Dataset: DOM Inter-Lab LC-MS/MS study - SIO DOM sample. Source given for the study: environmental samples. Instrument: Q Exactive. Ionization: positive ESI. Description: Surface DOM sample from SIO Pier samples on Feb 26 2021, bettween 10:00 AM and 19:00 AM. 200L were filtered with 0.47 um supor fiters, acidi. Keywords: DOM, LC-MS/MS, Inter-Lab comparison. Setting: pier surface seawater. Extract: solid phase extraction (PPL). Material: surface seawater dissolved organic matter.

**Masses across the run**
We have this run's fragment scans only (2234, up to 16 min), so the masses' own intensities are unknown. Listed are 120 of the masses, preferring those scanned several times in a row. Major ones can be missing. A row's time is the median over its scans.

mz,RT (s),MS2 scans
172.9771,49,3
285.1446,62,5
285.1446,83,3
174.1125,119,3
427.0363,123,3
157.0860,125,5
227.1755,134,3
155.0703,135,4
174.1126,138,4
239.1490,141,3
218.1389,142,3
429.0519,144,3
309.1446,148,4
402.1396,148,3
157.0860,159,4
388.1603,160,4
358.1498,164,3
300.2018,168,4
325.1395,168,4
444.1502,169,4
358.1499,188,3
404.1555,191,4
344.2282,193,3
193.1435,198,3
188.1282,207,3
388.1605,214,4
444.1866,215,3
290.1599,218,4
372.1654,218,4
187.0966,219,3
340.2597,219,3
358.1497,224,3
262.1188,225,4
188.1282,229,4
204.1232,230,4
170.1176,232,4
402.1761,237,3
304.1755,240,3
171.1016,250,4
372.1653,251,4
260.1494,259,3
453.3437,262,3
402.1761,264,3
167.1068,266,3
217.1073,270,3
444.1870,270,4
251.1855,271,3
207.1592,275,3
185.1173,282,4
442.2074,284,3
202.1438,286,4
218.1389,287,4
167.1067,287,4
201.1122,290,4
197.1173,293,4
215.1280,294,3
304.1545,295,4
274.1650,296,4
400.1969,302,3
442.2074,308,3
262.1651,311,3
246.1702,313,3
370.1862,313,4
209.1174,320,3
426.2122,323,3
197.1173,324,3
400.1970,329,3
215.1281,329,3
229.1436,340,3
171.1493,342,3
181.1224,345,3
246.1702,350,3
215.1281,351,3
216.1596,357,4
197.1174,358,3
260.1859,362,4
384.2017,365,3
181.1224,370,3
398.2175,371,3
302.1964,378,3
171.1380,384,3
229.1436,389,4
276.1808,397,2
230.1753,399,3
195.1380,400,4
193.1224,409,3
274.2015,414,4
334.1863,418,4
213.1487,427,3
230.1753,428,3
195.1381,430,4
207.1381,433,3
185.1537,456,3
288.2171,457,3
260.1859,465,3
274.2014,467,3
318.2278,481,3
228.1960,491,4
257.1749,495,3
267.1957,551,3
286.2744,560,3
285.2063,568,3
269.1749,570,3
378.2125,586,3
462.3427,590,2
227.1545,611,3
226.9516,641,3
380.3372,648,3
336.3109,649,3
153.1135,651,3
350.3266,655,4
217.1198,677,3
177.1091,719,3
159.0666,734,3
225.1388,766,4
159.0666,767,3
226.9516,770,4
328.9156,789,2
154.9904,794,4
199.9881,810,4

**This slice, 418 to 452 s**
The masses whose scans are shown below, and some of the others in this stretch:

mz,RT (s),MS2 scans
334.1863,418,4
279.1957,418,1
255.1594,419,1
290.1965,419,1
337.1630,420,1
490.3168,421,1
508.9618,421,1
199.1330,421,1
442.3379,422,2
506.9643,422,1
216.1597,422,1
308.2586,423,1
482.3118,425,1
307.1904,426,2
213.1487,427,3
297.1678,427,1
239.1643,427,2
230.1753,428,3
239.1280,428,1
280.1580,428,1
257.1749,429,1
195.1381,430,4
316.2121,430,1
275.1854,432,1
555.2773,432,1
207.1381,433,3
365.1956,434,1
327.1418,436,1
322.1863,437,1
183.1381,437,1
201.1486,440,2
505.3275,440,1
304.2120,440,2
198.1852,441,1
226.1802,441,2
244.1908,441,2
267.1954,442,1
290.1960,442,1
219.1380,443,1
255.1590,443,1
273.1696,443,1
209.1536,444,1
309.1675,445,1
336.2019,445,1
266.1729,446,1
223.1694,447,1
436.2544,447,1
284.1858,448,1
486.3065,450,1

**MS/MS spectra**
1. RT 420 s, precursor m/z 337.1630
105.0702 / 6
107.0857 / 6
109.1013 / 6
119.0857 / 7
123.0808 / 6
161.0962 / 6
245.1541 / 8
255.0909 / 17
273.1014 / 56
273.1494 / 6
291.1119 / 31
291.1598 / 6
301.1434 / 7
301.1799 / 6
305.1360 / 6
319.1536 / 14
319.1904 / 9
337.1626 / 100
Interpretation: Best ion formula, uncertain: C16H26NaO6+. This ion alone may not settle the call.

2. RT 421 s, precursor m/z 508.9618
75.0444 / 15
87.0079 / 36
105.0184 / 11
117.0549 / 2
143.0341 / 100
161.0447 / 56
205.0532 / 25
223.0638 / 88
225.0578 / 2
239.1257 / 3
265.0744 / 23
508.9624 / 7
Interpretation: Small ions: 161.0447 C6H9O5+, 143.0341 C6H7O4+, 105.0184 C3H5O4+, 87.0079 C3H3O3+, 75.0444 C3H7O2+. Formula: undetermined. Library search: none.

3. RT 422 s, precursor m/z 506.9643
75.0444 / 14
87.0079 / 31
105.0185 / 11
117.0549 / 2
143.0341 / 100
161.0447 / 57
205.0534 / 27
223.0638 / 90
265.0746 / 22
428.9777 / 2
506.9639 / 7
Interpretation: Small ions: 161.0447 C6H9O5+, 143.0341 C6H7O4+, 105.0185 C3H5O4+, 87.0079 C3H3O3+, 75.0444 C3H7O2+. Formula: undetermined. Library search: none.

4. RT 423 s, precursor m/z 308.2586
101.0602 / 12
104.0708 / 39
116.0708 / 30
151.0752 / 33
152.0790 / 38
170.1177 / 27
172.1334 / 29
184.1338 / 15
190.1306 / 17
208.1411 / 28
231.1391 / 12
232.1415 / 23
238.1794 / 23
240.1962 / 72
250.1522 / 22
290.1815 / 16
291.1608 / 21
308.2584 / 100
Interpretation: Best ion formula, uncertain: C19H34NO2+. (p = 0.79).
Peaks: m/z 308.2584 C19H34NO2+ precursor; m/z 240.1962 C14H26NO2+; m/z 184.1338 C10H18NO2+; m/z 172.1334 C9H18NO2+; m/z 170.1177 C9H16NO2+; m/z 151.0752 C9H11O2+; m/z 116.0708 C5H10NO2+; m/z 104.0708 C4H10NO2+; m/z 101.0602 C5H9O2+

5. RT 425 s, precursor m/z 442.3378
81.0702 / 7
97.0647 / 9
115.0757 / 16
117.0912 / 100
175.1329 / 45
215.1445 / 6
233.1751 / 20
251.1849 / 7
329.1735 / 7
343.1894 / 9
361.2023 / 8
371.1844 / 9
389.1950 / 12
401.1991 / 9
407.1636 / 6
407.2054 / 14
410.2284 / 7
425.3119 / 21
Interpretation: Likely PPG (7), CC(O)COC(C)COC(C)COC(C)COC(C)COC(C)COC(C)CO or a close isomer (C21H44O8, [M+NH4]+). (p = 0.75).
Peaks: m/z 425.3119 C21H45O8+; m/z 251.1849 C12H27O5+; m/z 233.1751 C12H25O4+; m/z 175.1329 C9H19O3+; m/z 117.0912 C6H13O2+; m/z 115.0757 C6H11O2+; m/z 97.0647 C6H9O+; m/z 81.0702 C6H9+
Possible structures for C21H44O8 [M+NH4]+ (probability): PPG (7), CC(O)COC(C)COC(C)COC(C)COC(C)COC(C)COC(C)CO 24%; CC(O)COCC(C)OCC(C)OCC(C)OCC(C)OCC(C)OCC(C)O 3%; OCCCOCCCOCCCOCCCOCCCOCCCOCCCO 3%; other 70%

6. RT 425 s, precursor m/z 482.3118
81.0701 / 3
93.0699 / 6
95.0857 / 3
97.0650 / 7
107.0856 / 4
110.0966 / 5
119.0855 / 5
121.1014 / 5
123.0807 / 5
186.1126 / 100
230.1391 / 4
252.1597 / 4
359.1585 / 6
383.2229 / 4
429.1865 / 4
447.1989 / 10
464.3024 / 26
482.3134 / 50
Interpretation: Ion formula C26H44NO7+; adduct and structure open. A better scan would help confirm this. (p = 0.93).
Peaks: m/z 482.3134 C26H44NO7+ precursor; m/z 464.3024 C26H42NO6+; m/z 230.1391 C11H20NO4+; m/z 186.1126 C9H16NO3+; m/z 123.0807 C8H11O+; m/z 121.1014 C9H13+; m/z 119.0855 C9H11+; m/z 110.0966 C7H12N+; m/z 107.0856 C8H11+; m/z 97.0650 C6H9O+; m/z 93.0699 C7H9+

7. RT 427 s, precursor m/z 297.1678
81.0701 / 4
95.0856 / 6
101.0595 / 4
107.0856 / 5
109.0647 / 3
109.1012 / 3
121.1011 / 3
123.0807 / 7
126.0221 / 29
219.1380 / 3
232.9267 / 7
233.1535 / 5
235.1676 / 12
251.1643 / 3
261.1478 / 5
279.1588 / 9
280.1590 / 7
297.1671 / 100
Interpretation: Best ion formula, uncertain: C14H26NaO5+. This ion alone may not settle the call.

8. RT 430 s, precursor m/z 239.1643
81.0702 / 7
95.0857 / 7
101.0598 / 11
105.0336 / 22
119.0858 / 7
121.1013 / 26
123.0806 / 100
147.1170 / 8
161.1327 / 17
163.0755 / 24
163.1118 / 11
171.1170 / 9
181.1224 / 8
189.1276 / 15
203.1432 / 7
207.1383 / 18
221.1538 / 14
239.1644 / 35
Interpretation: Ion formula C14H23O3+; adduct and structure open. (p = 1.00).
Peaks: m/z 239.1644 C14H23O3+ precursor; m/z 221.1538 C14H21O2+; m/z 207.1383 C13H19O2+; m/z 203.1432 C14H19O+; m/z 189.1276 C13H17O+; m/z 181.1224 C11H17O2+; m/z 171.1170 C13H15+; m/z 163.1118 C11H15O+; m/z 161.1327 C12H17+; m/z 147.1170 C11H15+; m/z 123.0806 C8H11O+; m/z 121.1013 C9H13+; m/z 119.0858 C9H11+; m/z 105.0336 C7H5O+; m/z 101.0598 C5H9O2+; m/z 95.0857 C7H11+; m/z 81.0702 C6H9+

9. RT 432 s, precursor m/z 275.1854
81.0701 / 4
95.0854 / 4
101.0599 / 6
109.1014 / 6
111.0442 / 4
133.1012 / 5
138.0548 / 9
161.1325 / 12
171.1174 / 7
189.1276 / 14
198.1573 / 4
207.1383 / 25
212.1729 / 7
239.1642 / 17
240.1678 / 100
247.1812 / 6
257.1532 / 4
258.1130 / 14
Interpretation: Likely formula C14H26O5 ([M+H]+, ion C14H27O5+). Some main peaks are unassigned, so the spectrum may be mixed.

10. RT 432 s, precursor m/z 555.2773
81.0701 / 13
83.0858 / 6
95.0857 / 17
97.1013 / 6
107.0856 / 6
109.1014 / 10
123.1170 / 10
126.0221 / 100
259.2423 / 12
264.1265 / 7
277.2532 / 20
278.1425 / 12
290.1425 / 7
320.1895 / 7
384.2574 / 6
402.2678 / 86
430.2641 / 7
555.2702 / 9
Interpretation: Likely formula C24H46N2O8S2 ([M+H]+, ion C24H47N2O8S2+). (p = 0.76).
Peaks: m/z 402.2678 C21H40NO4S+; m/z 384.2574 C21H38NO3S+; m/z 320.1895 C15H30NO4S+; m/z 290.1425 C13H24NO4S+; m/z 278.1425 C12H24NO4S+; m/z 277.2532 C19H33O+; m/z 264.1265 C11H22NO4S+; m/z 259.2423 C19H31+; m/z 126.0221 C2H8NO3S+; m/z 123.1170 C9H15+; m/z 109.1014 C8H13+; m/z 107.0856 C8H11+; m/z 97.1013 C7H13+; m/z 95.0857 C7H11+; m/z 83.0858 C6H11+; m/z 81.0701 C6H9+

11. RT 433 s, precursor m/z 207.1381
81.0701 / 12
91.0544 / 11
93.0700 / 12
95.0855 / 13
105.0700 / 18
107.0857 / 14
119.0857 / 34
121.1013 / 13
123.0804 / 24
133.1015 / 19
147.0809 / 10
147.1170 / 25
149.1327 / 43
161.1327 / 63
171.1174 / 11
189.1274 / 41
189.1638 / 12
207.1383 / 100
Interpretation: Ion formula C13H19O2+; adduct and structure open. (p = 0.99).
Peaks: m/z 207.1383 C13H19O2+ precursor; m/z 189.1274 C13H17O+; m/z 171.1174 C13H15+; m/z 161.1327 C12H17+; m/z 149.1327 C11H17+; m/z 147.1170 C11H15+; m/z 147.0809 C10H11O+; m/z 133.1015 C10H13+; m/z 123.0804 C8H11O+; m/z 121.1013 C9H13+; m/z 119.0857 C9H11+; m/z 107.0857 C8H11+; m/z 105.0700 C8H9+; m/z 95.0855 C7H11+; m/z 93.0700 C7H9+; m/z 91.0544 C7H7+; m/z 81.0701 C6H9+

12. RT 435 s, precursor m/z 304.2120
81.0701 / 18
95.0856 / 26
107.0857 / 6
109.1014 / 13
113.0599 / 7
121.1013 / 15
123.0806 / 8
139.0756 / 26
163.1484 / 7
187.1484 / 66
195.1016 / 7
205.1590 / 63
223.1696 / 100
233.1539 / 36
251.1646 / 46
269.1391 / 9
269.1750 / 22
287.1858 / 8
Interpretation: Ion formula C15H30NO5+; adduct and structure open. (p = 1.00).
Peaks: m/z 287.1858 C15H27O5+; m/z 269.1750 C15H25O4+; m/z 251.1646 C15H23O3+; m/z 233.1539 C15H21O2+; m/z 223.1696 C14H23O2+; m/z 205.1590 C14H21O+; m/z 187.1484 C14H19+; m/z 163.1484 C12H19+; m/z 139.0756 C8H11O2+; m/z 123.0806 C8H11O+; m/z 121.1013 C9H13+; m/z 113.0599 C6H9O2+; m/z 109.1014 C8H13+; m/z 107.0857 C8H11+; m/z 95.0856 C7H11+; m/z 81.0701 C6H9+

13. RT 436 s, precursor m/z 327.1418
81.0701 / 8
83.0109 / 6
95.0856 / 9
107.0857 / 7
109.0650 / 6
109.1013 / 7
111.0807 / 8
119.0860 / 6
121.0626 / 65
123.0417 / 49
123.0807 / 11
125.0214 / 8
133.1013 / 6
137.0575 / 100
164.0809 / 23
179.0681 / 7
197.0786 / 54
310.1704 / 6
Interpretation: Likely formula C14H24O7 ([M+Na]+, ion C14H24NaO7+). (p = 0.74).
Peaks: m/z 197.0786 C8H14NaO4+; m/z 179.0681 C8H12NaO3+; m/z 137.0575 C6H10NaO2+; m/z 133.1013 C10H13+; m/z 125.0214 C4H6NaO3+; m/z 123.0807 C8H11O+; m/z 123.0417 C5H8NaO2+; m/z 121.0626 C6H10NaO+; m/z 119.0860 C9H11+; m/z 111.0807 C7H11O+; m/z 109.1013 C8H13+; m/z 109.0650 C7H9O+; m/z 107.0857 C8H11+; m/z 95.0856 C7H11+; m/z 83.0109 C2H4NaO2+; m/z 81.0701 C6H9+

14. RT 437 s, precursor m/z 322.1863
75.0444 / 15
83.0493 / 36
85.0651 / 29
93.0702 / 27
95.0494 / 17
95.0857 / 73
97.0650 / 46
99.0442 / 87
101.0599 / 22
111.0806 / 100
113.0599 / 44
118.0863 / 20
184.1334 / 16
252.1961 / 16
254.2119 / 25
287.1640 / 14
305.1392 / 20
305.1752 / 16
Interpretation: Comes out with scan 13, and together they fit one molecule, C14H24O7, as [M+Na]+ there and [M+NH4]+ here. That would make the ion C14H28NO7+.
Peaks: m/z 184.1334 C10H18NO2+; m/z 113.0599 C6H9O2+; m/z 111.0806 C7H11O+; m/z 101.0599 C5H9O2+; m/z 99.0442 C5H7O2+; m/z 97.0650 C6H9O+; m/z 95.0857 C7H11+; m/z 95.0494 C6H7O+; m/z 93.0702 C7H9+; m/z 85.0651 C5H9O+; m/z 83.0493 C5H7O+; m/z 75.0444 C3H7O2+

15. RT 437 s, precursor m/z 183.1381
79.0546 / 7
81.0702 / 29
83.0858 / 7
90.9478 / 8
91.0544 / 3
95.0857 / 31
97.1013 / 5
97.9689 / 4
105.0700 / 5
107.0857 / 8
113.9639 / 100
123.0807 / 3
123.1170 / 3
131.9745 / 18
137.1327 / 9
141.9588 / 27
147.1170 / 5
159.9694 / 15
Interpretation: Likely formula C11H18O2 ([M+H]+, ion C11H19O2+). Some main peaks are unassigned, so the spectrum may be mixed.

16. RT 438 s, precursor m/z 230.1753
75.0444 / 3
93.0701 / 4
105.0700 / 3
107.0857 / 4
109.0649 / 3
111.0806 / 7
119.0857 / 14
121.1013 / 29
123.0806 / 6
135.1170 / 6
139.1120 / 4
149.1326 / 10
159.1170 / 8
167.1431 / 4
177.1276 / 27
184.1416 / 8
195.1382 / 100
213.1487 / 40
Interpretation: Likely formula C12H20O3 ([M+NH4]+, ion C12H24NO3+). (p = 0.94).
Peaks: m/z 213.1487 C12H21O3+; m/z 195.1382 C12H19O2+; m/z 177.1276 C12H17O+; m/z 159.1170 C12H15+; m/z 149.1326 C11H17+; m/z 135.1170 C10H15+; m/z 123.0806 C8H11O+; m/z 121.1013 C9H13+; m/z 119.0857 C9H11+; m/z 111.0806 C7H11O+; m/z 107.0857 C8H11+; m/z 93.0701 C7H9+

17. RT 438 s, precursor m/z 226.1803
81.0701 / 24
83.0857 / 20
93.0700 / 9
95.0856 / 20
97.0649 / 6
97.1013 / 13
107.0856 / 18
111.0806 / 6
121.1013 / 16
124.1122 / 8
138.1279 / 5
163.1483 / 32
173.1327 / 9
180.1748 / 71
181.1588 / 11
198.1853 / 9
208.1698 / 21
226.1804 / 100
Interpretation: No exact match. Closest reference: Brassylic acid, O=C(O)CCCCCCCCCCCC(=O)O ([M+H-H2O]+ 227.1642), shifted by -0.9840 (+HN -O). (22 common, 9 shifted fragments) Ion formula C13H24NO2+. Most simply O replaced by NH (such as acid to amide), position undetermined. The formula is firmer than the structure.
Peaks: m/z 226.1804 C13H24NO2+ precursor; m/z 208.1698 C13H22NO+; m/z 181.1588 C12H21O+; m/z 180.1748 C12H22N+; m/z 173.1327 C13H17+; m/z 163.1483 C12H19+; m/z 138.1279 C9H16N+; m/z 124.1122 C8H14N+; m/z 121.1013 C9H13+; m/z 111.0806 C7H11O+; m/z 107.0856 C8H11+; m/z 97.1013 C7H13+; m/z 97.0649 C6H9O+; m/z 95.0856 C7H11+; m/z 93.0700 C7H9+; m/z 83.0857 C6H11+; m/z 81.0701 C6H9+

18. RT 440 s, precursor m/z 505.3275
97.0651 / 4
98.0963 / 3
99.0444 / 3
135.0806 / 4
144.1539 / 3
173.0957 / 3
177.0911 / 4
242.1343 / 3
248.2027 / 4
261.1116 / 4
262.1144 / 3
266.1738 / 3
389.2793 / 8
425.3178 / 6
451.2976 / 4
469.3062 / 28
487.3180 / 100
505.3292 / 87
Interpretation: Likely formula C28H44N2O6 ([M+H]+, ion C28H45N2O6+). (p = 0.88).
Peaks: m/z 505.3292 C28H45N2O6+ precursor; m/z 487.3180 C28H43N2O5+; m/z 469.3062 C28H41N2O4+; m/z 425.3178 C27H41N2O2+; m/z 389.2793 C23H37N2O3+; m/z 261.1116 C15H17O4+; m/z 177.0911 C11H13O2+; m/z 135.0806 C9H11O+; m/z 97.0651 C6H9O+

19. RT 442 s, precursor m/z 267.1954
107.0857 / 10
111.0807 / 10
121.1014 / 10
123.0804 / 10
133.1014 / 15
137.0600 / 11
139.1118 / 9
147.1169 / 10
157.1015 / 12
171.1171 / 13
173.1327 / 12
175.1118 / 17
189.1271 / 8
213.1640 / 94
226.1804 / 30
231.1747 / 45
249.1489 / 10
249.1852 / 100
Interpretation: Likely formula C16H26O3 ([M+H]+, ion C16H27O3+). (p = 0.94).
Peaks: m/z 249.1852 C16H25O2+; m/z 231.1747 C16H23O+; m/z 213.1640 C16H21+; m/z 189.1271 C13H17O+; m/z 173.1327 C13H17+; m/z 171.1171 C13H15+; m/z 147.1169 C11H15+; m/z 139.1118 C9H15O+; m/z 137.0600 C8H9O2+; m/z 133.1014 C10H13+; m/z 123.0804 C8H11O+; m/z 121.1014 C9H13+; m/z 111.0807 C7H11O+; m/z 107.0857 C8H11+

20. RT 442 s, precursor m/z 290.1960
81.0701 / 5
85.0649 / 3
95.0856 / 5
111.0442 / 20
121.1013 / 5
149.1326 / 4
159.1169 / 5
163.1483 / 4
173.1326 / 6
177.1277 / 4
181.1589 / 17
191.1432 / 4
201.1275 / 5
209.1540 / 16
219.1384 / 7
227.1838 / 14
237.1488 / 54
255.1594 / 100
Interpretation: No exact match. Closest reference: 4-Oxododecanedioic acid, O=C(O)CCCCCCCC(=O)CCC(=O)O ([M+NH4]+ 262.1649), shifted by +28.0313 (+C2H4). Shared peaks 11, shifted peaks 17. That gives C14H24O5 ([M+NH4]+). Treat the relationship as a lead only.
Peaks: m/z 255.1594 C14H23O4+; m/z 237.1488 C14H21O3+; m/z 219.1384 C14H19O2+; m/z 209.1540 C13H21O2+; m/z 201.1275 C14H17O+; m/z 191.1432 C13H19O+; m/z 181.1589 C12H21O+; m/z 177.1277 C12H17O+; m/z 173.1326 C13H17+; m/z 163.1483 C12H19+; m/z 149.1326 C11H17+; m/z 121.1013 C9H13+; m/z 111.0442 C6H7O2+; m/z 95.0856 C7H11+

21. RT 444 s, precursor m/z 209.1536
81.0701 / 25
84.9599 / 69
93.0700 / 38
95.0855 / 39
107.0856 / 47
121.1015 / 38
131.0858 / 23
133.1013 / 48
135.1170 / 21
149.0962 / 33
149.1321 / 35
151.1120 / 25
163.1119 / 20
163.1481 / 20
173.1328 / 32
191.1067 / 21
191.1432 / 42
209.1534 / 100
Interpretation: Ion formula C13H21O2+; adduct and structure open. (p = 1.00).
Peaks: m/z 209.1534 C13H21O2+ precursor; m/z 191.1432 C13H19O+; m/z 173.1328 C13H17+; m/z 163.1481 C12H19+; m/z 163.1119 C11H15O+; m/z 151.1120 C10H15O+; m/z 149.1321 C11H17+; m/z 149.0962 C10H13O+; m/z 135.1170 C10H15+; m/z 133.1013 C10H13+; m/z 131.0858 C10H11+; m/z 121.1015 C9H13+; m/z 107.0856 C8H11+; m/z 95.0855 C7H11+; m/z 93.0700 C7H9+; m/z 81.0701 C6H9+

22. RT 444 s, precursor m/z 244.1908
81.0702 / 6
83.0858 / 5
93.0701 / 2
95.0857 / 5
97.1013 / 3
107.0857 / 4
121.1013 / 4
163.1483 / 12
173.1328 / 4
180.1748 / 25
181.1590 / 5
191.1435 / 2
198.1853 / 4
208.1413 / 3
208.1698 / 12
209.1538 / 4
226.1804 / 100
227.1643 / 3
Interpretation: Likely formula C13H25NO3 ([M+H]+, ion C13H26NO3+). (p = 0.98). Likely class: Fatty Acyls.
Peaks: m/z 226.1804 C13H24NO2+; m/z 208.1698 C13H22NO+; m/z 198.1853 C12H24NO+; m/z 181.1590 C12H21O+; m/z 180.1748 C12H22N+; m/z 173.1328 C13H17+; m/z 163.1483 C12H19+; m/z 121.1013 C9H13+; m/z 107.0857 C8H11+; m/z 95.0857 C7H11+; m/z 83.0858 C6H11+; m/z 81.0702 C6H9+
Possible structures for C13H25NO3 [M+H]+ (probability): 13-amino-13-oxotridecanoic acid, NC(=O)CCCCCCCCCCCC(=O)O (in silico) 21%; other 79%

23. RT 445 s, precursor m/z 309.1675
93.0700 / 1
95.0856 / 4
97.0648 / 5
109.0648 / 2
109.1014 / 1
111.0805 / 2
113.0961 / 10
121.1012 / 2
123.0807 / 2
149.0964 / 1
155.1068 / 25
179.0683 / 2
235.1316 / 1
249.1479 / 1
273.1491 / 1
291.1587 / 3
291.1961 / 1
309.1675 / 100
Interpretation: Likely formula C15H26O5 ([M+Na]+, ion C15H26NaO5+). This ion alone may not settle the call. (p = 0.88).
Peaks: m/z 309.1675 C15H26NaO5+ precursor; m/z 249.1479 C15H21O3+; m/z 235.1316 C12H20NaO3+; m/z 179.0683 C8H12NaO3+; m/z 155.1068 C9H15O2+; m/z 149.0964 C10H13O+; m/z 123.0807 C8H11O+; m/z 121.1012 C9H13+; m/z 113.0961 C7H13O+; m/z 111.0805 C7H11O+; m/z 109.1014 C8H13+; m/z 109.0648 C7H9O+; m/z 97.0648 C6H9O+; m/z 95.0856 C7H11+; m/z 93.0700 C7H9+

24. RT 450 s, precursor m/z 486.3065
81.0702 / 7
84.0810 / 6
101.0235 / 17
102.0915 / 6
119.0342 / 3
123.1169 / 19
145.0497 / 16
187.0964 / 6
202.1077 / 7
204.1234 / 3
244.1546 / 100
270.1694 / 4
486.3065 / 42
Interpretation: Best ion formula, uncertain: C25H44NO8+. (p = 0.73).
Peaks: m/z 486.3065 C25H44NO8+ precursor; m/z 244.1546 C12H22NO4+; m/z 202.1077 C9H16NO4+; m/z 187.0964 C9H15O4+; m/z 145.0497 C6H9O4+; m/z 123.1169 C9H15+; m/z 102.0915 C5H12NO+; m/z 101.0235 C4H5O3+; m/z 84.0810 C5H10N+; m/z 81.0702 C6H9+
Possible structures for C25H43NO8 [M+H]+ (probability): CC(C)OC(=O)CCC(=O)OCCN1C(C)(C)CC(OC(=O)CCC(=O)OC(C)C)CC1(C)C (in silico) 11%; other 89%

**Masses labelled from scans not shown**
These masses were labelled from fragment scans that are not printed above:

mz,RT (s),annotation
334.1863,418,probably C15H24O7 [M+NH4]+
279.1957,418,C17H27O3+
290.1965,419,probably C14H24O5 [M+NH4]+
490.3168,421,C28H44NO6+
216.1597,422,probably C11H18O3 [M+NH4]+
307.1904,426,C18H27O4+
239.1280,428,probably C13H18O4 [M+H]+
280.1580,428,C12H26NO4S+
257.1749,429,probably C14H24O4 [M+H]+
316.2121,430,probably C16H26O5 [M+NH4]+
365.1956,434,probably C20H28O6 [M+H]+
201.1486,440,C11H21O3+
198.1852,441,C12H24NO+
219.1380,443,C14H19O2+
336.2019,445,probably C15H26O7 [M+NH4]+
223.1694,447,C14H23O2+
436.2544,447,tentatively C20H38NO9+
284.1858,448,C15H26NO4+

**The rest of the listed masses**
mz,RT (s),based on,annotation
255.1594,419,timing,probably [M+H-H2O]+ of the molecule that gives 290.1965 (C14H24O5)
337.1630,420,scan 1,tentatively C16H26NaO6+
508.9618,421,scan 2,unlabelled
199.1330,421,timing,probably [M+H]+ of the molecule that gives 216.1597 (C11H18O3)
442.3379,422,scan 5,"likely PPG (7) or an isomer, C21H44O8 [M+NH4]+, usually a lab contaminant"
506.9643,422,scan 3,unlabelled
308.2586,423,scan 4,tentatively C19H34NO2+
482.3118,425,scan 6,probably C26H44NO7+
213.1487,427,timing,probably [M+H]+ of the molecule that gives 230.1753 (C12H20O3)
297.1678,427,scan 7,tentatively C14H26NaO5+
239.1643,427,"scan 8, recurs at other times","C14H23O3+ (perhaps background, or a peak's tail)"
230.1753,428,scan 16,probably C12H20O3 [M+NH4]+
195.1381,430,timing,probably [M+H-H2O]+ of the molecule that gives 230.1753 (C12H20O3)
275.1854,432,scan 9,probably C14H26O5 [M+H]+ (the spectrum may be mixed)
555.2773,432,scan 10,probably C24H46N2O8S2 [M+H]+
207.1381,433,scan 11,C13H19O2+
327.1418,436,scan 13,probably C14H24O7 [M+Na]+
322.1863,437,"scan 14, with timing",probably [M+NH4]+ of the molecule that gives 327.1418 (C14H24O7)
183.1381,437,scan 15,probably C11H18O2 [M+H]+ (the spectrum may be mixed)
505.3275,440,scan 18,probably C28H44N2O6 [M+H]+
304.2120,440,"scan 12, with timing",probably [M+NH4]+ of the molecule that gives 309.1675 (C15H26O5)
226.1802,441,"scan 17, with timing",probably [M+H-H2O]+ of the molecule that gives 244.1908 (C13H25NO3)
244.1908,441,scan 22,probably C13H25NO3 [M+H]+
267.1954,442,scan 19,probably C16H26O3 [M+H]+
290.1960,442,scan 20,probably C14H24O5 [M+NH4]+
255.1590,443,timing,probably [M+H-H2O]+ of the molecule that gives 290.1960 (C14H24O5)
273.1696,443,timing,probably [M+H]+ of the molecule that gives 290.1960 (C14H24O5)
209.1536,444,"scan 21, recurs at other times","C13H21O2+ (perhaps background, or a peak's tail)"
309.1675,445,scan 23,probably C15H26O5 [M+Na]+
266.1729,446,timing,probably [M+Na]+ of the molecule that gives 244.1908 (C13H25NO3)
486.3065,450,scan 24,tentatively C25H44NO8+

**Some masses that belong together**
- At 419 s, 2 masses probably come from one molecule, C14H24O5: 290.1965 [M+NH4]+ and 255.1594 [M+H-H2O]+.
- At 422 s, 2 masses probably come from one molecule, C11H18O3: 216.1597 [M+NH4]+ and 199.1330 [M+H]+.
- At 428 s, 3 masses probably come from one molecule, C12H20O3: 230.1753 [M+NH4]+, 213.1487 [M+H]+ and 195.1381 [M+H-H2O]+.
- At 436 s, 2 masses probably come from one molecule, C14H24O7: 327.1418 [M+Na]+ and 322.1863 [M+NH4]+.
- At 441 s, 3 masses probably come from one molecule, C13H25NO3: 244.1908 [M+H]+, 266.1729 [M+Na]+ and 226.1802 [M+H-H2O]+.
- At 442 s, 3 masses probably come from one molecule, C14H24O5: 290.1960 [M+NH4]+, 273.1696 [M+H]+ and 255.1590 [M+H-H2O]+.
- At 445 s, 2 masses probably come from one molecule, C15H26O5: 309.1675 [M+Na]+ and 304.2120 [M+NH4]+.